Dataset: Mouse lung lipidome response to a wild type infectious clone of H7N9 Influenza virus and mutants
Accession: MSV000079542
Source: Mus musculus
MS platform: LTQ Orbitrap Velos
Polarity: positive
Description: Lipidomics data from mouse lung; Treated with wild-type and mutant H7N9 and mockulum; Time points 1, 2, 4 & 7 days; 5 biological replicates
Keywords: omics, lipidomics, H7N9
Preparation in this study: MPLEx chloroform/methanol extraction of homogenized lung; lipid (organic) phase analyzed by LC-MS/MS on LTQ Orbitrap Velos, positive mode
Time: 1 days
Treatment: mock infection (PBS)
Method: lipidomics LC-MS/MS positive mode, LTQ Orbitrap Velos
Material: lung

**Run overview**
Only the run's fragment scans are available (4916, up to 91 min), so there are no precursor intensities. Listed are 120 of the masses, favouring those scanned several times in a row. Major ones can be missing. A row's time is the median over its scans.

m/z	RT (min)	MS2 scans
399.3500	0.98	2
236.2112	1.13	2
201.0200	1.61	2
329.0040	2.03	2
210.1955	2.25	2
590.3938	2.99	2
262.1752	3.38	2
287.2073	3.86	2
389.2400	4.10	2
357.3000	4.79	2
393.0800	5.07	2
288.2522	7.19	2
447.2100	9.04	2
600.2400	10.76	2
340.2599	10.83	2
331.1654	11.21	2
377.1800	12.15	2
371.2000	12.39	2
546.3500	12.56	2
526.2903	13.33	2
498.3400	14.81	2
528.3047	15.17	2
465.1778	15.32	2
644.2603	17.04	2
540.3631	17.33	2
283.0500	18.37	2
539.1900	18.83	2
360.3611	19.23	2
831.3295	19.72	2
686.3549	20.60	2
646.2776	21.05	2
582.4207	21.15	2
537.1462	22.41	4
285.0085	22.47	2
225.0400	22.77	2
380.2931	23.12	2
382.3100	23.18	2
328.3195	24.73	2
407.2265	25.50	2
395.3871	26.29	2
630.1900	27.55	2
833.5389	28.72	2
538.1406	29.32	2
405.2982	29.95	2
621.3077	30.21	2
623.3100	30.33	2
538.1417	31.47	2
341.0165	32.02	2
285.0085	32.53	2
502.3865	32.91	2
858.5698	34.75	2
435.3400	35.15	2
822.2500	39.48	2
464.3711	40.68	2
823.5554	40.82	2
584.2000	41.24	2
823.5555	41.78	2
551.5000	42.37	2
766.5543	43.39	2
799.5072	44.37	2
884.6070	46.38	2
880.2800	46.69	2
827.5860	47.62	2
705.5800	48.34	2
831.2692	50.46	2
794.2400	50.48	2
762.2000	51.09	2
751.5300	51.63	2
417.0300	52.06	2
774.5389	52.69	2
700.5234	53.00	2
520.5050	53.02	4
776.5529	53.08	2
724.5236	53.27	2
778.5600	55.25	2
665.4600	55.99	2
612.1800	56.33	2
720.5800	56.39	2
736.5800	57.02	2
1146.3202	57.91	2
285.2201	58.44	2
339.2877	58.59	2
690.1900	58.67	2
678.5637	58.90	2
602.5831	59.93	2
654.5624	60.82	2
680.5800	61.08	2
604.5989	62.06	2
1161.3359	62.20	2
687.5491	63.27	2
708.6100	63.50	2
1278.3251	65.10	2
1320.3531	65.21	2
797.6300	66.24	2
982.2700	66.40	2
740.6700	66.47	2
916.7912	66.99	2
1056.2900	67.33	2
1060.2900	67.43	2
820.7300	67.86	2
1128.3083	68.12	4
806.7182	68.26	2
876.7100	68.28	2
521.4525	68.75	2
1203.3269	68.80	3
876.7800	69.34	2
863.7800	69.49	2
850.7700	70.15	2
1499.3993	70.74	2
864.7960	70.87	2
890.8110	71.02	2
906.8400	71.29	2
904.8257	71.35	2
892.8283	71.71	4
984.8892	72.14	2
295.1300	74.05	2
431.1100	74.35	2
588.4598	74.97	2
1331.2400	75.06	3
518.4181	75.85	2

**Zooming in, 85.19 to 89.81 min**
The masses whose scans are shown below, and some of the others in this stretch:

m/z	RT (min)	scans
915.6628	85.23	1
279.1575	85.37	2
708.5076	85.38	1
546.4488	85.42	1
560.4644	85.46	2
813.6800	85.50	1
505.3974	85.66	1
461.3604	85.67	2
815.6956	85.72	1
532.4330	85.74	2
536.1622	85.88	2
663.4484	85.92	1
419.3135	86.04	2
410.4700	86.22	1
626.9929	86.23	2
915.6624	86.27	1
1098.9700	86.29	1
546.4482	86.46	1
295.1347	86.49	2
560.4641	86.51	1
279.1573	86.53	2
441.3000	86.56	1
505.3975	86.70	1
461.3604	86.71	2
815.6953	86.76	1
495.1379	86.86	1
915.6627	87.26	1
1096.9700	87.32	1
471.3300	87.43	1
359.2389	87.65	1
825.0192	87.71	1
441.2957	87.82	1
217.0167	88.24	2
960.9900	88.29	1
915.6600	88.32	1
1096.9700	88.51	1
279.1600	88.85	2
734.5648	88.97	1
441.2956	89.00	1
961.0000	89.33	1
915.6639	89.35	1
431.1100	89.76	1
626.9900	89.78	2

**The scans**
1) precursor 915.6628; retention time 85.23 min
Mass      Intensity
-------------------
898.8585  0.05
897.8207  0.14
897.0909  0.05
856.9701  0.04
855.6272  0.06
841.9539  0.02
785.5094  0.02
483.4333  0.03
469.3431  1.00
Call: Tentative composition C56H92NaO8+. A better scan would help confirm this.

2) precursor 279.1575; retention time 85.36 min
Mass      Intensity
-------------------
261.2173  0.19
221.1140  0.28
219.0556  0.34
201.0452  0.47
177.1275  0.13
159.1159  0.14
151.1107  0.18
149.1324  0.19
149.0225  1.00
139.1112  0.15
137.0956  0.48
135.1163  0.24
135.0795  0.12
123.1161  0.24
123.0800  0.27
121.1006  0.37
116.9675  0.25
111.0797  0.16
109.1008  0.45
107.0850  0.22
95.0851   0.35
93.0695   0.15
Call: Likely formula C16H22O4 ([M+H]+, ion C16H23O4+).
Annotated peaks:
  m/z 93.0695 C7H9+
  m/z 95.0851 C7H11+
  m/z 107.0850 C8H11+
  m/z 109.1008 C8H13+
  m/z 111.0797 C7H11O+
  m/z 121.1006 C9H13+
  m/z 123.0800 C8H11O+
  m/z 123.1161 C9H15+
  m/z 135.0795 C9H11O+
  m/z 135.1163 C10H15+
  m/z 137.0956 C9H13O+
  m/z 139.1112 C9H15O+
  m/z 149.0225 C8H5O3+
  m/z 149.1324 C11H17+
  m/z 151.1107 C10H15O+
  m/z 159.1159 C12H15+
  m/z 177.1275 C12H17O+
Candidates for C16H22O4 [M+H]+, with the chance of each:
  Dibutyl phthalate, CCCCOC(=O)c1ccccc1C(=O)OCCCC (20%)
  Diisobutyl phthalate, CC(C)COC(=O)c1ccccc1C(=O)OCC(C)C (8%)
  other (72%)

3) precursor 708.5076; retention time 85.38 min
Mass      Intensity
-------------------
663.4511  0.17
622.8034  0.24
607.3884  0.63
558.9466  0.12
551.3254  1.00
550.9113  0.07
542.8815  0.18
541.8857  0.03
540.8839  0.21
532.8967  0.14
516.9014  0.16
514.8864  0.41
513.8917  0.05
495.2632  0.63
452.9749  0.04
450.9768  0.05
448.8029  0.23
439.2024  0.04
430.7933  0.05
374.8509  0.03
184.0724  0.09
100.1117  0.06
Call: Neutral losses: C2H7N to 663.4511. Low-mass fragments fit 100.1117 C6H14N+. Tentative formulas, best first: C44H71NO4P+ 0.10.

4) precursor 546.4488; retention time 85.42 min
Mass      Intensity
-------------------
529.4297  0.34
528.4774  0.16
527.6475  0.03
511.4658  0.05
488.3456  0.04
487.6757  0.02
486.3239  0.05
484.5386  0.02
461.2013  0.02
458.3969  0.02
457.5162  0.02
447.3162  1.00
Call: Tentative composition C34H60NO4+. A better scan would help confirm this. Some main peaks are unassigned, so the spectrum may be mixed.

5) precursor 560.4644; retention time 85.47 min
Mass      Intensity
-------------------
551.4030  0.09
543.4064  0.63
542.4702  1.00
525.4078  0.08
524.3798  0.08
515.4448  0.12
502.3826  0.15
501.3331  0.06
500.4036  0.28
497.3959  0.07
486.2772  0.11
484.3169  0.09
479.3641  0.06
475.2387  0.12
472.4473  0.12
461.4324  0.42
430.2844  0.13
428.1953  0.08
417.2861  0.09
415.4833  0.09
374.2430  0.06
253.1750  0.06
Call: Tentative composition C35H62NO4+. A better scan would help confirm this. Some main peaks are unassigned, so the spectrum may be mixed.

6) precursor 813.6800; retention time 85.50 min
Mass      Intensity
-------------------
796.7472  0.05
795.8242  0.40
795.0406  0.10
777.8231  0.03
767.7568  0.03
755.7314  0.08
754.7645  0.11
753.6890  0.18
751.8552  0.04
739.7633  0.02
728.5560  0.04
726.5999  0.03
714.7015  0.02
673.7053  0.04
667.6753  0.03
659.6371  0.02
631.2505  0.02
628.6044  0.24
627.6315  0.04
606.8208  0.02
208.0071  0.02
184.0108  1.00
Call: Tentative composition C47H94N2O6P+. A better scan would help confirm this.

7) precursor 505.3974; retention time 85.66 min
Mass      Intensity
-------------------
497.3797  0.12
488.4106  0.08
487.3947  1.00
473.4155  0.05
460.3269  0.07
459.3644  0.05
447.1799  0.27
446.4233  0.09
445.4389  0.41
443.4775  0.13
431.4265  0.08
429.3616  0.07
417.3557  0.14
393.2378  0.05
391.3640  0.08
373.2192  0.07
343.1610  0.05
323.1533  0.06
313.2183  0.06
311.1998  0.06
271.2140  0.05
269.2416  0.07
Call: Tentative composition C30H53N2O4+. Some main peaks are unassigned, so the spectrum may be mixed.

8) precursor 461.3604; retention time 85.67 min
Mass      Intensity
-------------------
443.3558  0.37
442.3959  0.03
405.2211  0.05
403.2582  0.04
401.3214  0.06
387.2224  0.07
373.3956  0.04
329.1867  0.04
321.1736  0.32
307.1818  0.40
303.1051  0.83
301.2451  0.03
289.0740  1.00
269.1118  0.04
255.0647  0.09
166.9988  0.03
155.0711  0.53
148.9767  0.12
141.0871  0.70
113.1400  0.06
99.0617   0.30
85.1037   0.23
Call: The ion is C29H49O4+. A better scan would help confirm this. Some main peaks are unassigned, so the spectrum may be mixed.

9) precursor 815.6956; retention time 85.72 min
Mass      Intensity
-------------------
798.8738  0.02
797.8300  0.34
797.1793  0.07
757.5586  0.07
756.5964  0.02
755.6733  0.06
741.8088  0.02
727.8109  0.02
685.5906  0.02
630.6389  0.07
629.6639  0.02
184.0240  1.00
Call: Tentative composition C47H96N2O6P+.

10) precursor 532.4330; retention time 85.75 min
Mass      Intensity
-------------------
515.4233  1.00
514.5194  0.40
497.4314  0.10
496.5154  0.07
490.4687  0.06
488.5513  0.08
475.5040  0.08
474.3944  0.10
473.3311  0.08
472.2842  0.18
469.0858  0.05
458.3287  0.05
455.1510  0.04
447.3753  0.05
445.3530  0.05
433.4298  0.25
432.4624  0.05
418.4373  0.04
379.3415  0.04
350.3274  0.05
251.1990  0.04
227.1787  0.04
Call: Tentative composition C33H58NO4+. Some main peaks are unassigned, so the spectrum may be mixed.

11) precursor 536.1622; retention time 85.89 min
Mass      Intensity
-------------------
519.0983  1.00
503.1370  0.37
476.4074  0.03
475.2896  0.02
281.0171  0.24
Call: Likely siloxane background ion. A better scan would help confirm this.

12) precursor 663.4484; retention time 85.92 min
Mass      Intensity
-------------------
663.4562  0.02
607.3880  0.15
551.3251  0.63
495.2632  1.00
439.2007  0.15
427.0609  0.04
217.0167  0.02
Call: Likely Tris(2,4-di-tert-butylphenyl)phosphate, CC(C)(C)c1ccc(OP(=O)(Oc2ccc(C(C)(C)C)cc2C(C)(C)C)Oc2ccc(C(C)(C)C)cc2C(C)(C)C)c(C(C)(C)C)c1 (C42H63O4P, [M+H]+).
Annotated peaks:
  m/z 439.2007 C26H32O4P+
  m/z 495.2632 C30H40O4P+
  m/z 551.3251 C34H48O4P+
  m/z 607.3880 C38H56O4P+ loss of C4H8
  m/z 663.4562 C42H64O4P+ precursor
Candidates for C42H63O4P [M+H]+, with the chance of each:
  Tris(2,4-di-tert-butylphenyl)phosphate, CC(C)(C)c1ccc(OP(=O)(Oc2ccc(C(C)(C)C)cc2C(C)(C)C)Oc2ccc(C(C)(C)C)cc2C(C)(C)C)c(C(C)(C)C)c1 (80%)
  tris(3,5-ditert-butylphenyl) phosphate, CC(C)(C)c1cc(OP(=O)(Oc2cc(C(C)(C)C)cc(C(C)(C)C)c2)Oc2cc(C(C)(C)C)cc(C(C)(C)C)c2)cc(C(C)(C)C)c1 (4%)
  other (16%)

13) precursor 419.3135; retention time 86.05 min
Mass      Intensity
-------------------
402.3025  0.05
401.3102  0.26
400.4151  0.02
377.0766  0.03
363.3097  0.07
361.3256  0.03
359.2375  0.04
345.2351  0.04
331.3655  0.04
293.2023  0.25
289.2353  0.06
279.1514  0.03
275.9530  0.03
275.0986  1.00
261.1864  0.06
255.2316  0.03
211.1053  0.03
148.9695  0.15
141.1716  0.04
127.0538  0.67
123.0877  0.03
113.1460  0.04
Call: Tentative composition C26H43O4+. Some main peaks are unassigned, so the spectrum may be mixed.

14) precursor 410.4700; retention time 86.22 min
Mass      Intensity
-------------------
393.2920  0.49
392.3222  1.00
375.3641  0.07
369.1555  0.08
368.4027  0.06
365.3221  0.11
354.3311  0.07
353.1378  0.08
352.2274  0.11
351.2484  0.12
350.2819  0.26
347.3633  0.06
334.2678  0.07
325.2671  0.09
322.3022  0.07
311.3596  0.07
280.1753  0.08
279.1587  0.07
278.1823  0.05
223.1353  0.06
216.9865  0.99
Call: Tentative composition C28H60N+.

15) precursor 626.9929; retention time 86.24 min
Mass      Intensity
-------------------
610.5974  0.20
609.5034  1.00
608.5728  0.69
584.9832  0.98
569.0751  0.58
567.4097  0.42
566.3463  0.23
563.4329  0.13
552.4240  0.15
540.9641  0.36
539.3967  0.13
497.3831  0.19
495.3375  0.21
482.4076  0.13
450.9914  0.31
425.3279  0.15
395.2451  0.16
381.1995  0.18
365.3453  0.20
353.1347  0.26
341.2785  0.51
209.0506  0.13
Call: Likely inorganic or metal-containing ion. A better scan would help confirm this.

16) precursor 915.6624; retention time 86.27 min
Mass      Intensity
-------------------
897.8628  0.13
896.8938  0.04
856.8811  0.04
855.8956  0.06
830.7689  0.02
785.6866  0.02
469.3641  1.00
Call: Tentative composition C56H92NaO8+.

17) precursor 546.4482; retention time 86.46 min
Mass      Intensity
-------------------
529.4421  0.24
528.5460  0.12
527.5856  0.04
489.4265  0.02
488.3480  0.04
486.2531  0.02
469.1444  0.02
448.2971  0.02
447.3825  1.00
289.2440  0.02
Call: Tentative composition C34H60NO4+. A better scan would help confirm this.
Annotated peaks:
  m/z 447.3825 C29H51O3+ loss of C5H9NO

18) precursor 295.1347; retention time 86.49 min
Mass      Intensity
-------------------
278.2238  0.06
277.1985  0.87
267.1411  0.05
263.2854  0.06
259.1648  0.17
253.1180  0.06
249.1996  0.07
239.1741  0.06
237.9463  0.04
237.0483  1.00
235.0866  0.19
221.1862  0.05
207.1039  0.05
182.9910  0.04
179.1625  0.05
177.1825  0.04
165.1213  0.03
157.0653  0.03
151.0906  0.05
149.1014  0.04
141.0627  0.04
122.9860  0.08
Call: Likely siloxane background ion. A better scan would help confirm this.

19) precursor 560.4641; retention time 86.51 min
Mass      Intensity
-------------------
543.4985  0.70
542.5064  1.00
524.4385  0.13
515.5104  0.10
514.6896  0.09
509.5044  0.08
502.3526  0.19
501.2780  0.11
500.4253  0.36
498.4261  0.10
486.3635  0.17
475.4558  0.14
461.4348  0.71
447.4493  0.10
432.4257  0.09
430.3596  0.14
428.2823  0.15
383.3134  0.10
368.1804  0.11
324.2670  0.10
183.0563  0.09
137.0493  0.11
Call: Tentative composition C35H62NO4+. A better scan would help confirm this.

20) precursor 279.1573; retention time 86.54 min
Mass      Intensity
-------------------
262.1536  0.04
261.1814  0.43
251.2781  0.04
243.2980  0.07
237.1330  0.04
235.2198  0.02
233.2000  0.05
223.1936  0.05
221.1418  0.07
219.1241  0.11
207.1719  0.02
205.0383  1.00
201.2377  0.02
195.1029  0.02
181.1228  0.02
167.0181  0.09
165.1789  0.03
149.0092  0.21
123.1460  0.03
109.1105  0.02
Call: The ion is C16H23O4+. A better scan would help confirm this. Some main peaks are unassigned, so the spectrum may be mixed.

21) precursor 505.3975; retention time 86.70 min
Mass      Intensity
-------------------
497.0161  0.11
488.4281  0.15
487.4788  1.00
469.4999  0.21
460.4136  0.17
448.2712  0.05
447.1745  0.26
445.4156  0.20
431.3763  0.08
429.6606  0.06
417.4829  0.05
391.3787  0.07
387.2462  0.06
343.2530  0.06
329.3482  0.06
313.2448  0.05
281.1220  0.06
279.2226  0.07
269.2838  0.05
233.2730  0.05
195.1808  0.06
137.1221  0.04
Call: Tentative composition C30H53N2O4+. A better scan would help confirm this. Some main peaks are unassigned, so the spectrum may be mixed.

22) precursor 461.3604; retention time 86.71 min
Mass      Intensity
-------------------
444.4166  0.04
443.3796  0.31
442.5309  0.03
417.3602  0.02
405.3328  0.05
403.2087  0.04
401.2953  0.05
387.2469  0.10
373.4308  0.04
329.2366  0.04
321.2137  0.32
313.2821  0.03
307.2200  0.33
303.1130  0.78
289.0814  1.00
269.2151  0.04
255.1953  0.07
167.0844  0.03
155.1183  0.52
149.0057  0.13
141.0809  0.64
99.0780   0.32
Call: The ion is C29H49O4+. A better scan would help confirm this. Some main peaks are unassigned, so the spectrum may be mixed.

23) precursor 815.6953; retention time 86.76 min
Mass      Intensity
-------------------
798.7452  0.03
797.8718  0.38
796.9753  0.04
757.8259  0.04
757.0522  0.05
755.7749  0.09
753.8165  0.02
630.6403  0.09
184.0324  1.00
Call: Tentative composition C47H96N2O6P+.

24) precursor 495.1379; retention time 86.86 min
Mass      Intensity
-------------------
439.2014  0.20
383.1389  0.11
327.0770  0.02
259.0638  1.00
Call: Tentative formulas, best first: C23H28O10P+ 0.08.

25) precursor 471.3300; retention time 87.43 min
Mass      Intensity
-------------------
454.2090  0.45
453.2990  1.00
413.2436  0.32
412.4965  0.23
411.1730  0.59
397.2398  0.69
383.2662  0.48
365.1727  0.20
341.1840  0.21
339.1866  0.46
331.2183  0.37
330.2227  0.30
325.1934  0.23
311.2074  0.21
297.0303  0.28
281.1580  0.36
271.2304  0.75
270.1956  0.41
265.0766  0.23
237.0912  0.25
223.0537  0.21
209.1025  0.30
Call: Tentative composition C27H43N4O3+.

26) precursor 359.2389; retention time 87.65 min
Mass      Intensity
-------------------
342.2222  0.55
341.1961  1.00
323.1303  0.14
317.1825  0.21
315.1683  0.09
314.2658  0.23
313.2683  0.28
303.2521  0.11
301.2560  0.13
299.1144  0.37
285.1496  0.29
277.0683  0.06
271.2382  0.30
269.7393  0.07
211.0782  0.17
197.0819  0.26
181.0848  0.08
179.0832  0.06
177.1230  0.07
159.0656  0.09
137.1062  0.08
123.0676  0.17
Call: Low-mass fragments fit 137.1062 C8H13N2+.

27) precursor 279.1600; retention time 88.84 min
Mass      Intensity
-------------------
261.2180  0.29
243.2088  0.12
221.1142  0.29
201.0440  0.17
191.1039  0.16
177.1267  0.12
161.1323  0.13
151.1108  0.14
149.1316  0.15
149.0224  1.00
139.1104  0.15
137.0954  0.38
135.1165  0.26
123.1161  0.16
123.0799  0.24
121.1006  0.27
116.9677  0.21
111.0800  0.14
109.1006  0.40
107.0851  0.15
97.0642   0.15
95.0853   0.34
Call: Low-mass fragments fit 161.1323 C12H17+, 149.1316 C11H17+, 135.1165 C10H15+, 123.1161 C9H15+, 123.0799 C8H11O+, 121.1006 C9H13+, 111.0800 C7H11O+, 109.1006 C8H13+, 107.0851 C8H11+, 95.0853 C7H11+. Tentative formulas, best first: C13H27O4S+ 0.20.

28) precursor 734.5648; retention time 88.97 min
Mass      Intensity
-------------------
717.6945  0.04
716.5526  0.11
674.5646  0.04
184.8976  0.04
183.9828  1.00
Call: Tentative composition C40H81NO8P+. A better scan would help confirm this. Some main peaks are unassigned, so the spectrum may be mixed.

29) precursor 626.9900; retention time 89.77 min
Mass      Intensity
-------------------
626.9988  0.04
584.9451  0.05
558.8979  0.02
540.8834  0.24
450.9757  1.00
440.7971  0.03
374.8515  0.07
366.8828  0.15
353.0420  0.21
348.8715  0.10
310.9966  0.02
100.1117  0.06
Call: Likely inorganic or metal-containing ion.

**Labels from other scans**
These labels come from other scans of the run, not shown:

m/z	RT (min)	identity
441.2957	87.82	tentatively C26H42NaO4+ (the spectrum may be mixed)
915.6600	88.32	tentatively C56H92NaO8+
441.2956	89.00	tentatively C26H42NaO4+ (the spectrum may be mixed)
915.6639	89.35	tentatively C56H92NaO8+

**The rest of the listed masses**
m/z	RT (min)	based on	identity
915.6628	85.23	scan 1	tentatively C56H92NaO8+
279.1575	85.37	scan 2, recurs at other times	probably C16H22O4 [M+H]+ (perhaps background, or a peak's tail)
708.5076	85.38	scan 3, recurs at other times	no label (perhaps background, or a peak's tail)
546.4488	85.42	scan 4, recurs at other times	tentatively C34H60NO4+ (the spectrum may be mixed) (perhaps background, or a peak's tail)
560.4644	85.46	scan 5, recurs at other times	tentatively C35H62NO4+ (the spectrum may be mixed) (perhaps background, or a peak's tail)
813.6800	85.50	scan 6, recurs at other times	tentatively C47H94N2O6P+ (perhaps background, or a peak's tail)
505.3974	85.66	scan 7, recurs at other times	tentatively C30H53N2O4+ (the spectrum may be mixed) (perhaps background, or a peak's tail)
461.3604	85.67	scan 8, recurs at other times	probably C29H49O4+ (the spectrum may be mixed) (perhaps background, or a peak's tail)
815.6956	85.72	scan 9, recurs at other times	tentatively C47H96N2O6P+ (perhaps background, or a peak's tail)
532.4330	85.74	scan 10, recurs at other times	tentatively C33H58NO4+ (the spectrum may be mixed) (perhaps background, or a peak's tail)
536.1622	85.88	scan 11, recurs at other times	probably a siloxane background ion (perhaps background, or a peak's tail)
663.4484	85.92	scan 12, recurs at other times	likely Tris(2,4-di-tert-butylphenyl)phosphate, C42H63O4P [M+H]+, usually a lab contaminant (perhaps background, or a peak's tail)
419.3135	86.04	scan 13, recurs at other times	tentatively C26H43O4+ (the spectrum may be mixed) (perhaps background, or a peak's tail)
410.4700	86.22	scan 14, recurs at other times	tentatively C28H60N+ (perhaps background, or a peak's tail)
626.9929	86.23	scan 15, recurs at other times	probably an inorganic or metal-containing ion (perhaps background, or a peak's tail)
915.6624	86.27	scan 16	tentatively C56H92NaO8+
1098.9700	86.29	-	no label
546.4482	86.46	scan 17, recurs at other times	tentatively C34H60NO4+ (perhaps background, or a peak's tail)
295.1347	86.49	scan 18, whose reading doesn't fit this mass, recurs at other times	no label (perhaps background, or a peak's tail)
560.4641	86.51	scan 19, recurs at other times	tentatively C35H62NO4+ (perhaps background, or a peak's tail)
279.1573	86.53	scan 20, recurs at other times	probably C16H23O4+ (the spectrum may be mixed) (perhaps background, or a peak's tail)
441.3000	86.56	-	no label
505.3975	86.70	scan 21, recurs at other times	tentatively C30H53N2O4+ (the spectrum may be mixed) (perhaps background, or a peak's tail)
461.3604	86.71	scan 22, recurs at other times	probably C29H49O4+ (the spectrum may be mixed) (perhaps background, or a peak's tail)
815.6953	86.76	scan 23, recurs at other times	tentatively C47H96N2O6P+ (perhaps background, or a peak's tail)
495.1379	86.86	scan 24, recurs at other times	no label (perhaps background, or a peak's tail)
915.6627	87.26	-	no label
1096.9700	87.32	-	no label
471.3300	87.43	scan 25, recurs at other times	tentatively C27H43N4O3+ (perhaps background, or a peak's tail)
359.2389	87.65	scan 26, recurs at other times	no label (perhaps background, or a peak's tail)
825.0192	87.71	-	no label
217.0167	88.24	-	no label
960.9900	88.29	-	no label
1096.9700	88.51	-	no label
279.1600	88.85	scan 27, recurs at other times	no label (perhaps background, or a peak's tail)
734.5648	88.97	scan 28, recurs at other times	tentatively C40H81NO8P+ (the spectrum may be mixed) (perhaps background, or a peak's tail)
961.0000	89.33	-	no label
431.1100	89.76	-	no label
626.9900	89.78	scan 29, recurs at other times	probably an inorganic or metal-containing ion (perhaps background, or a peak's tail)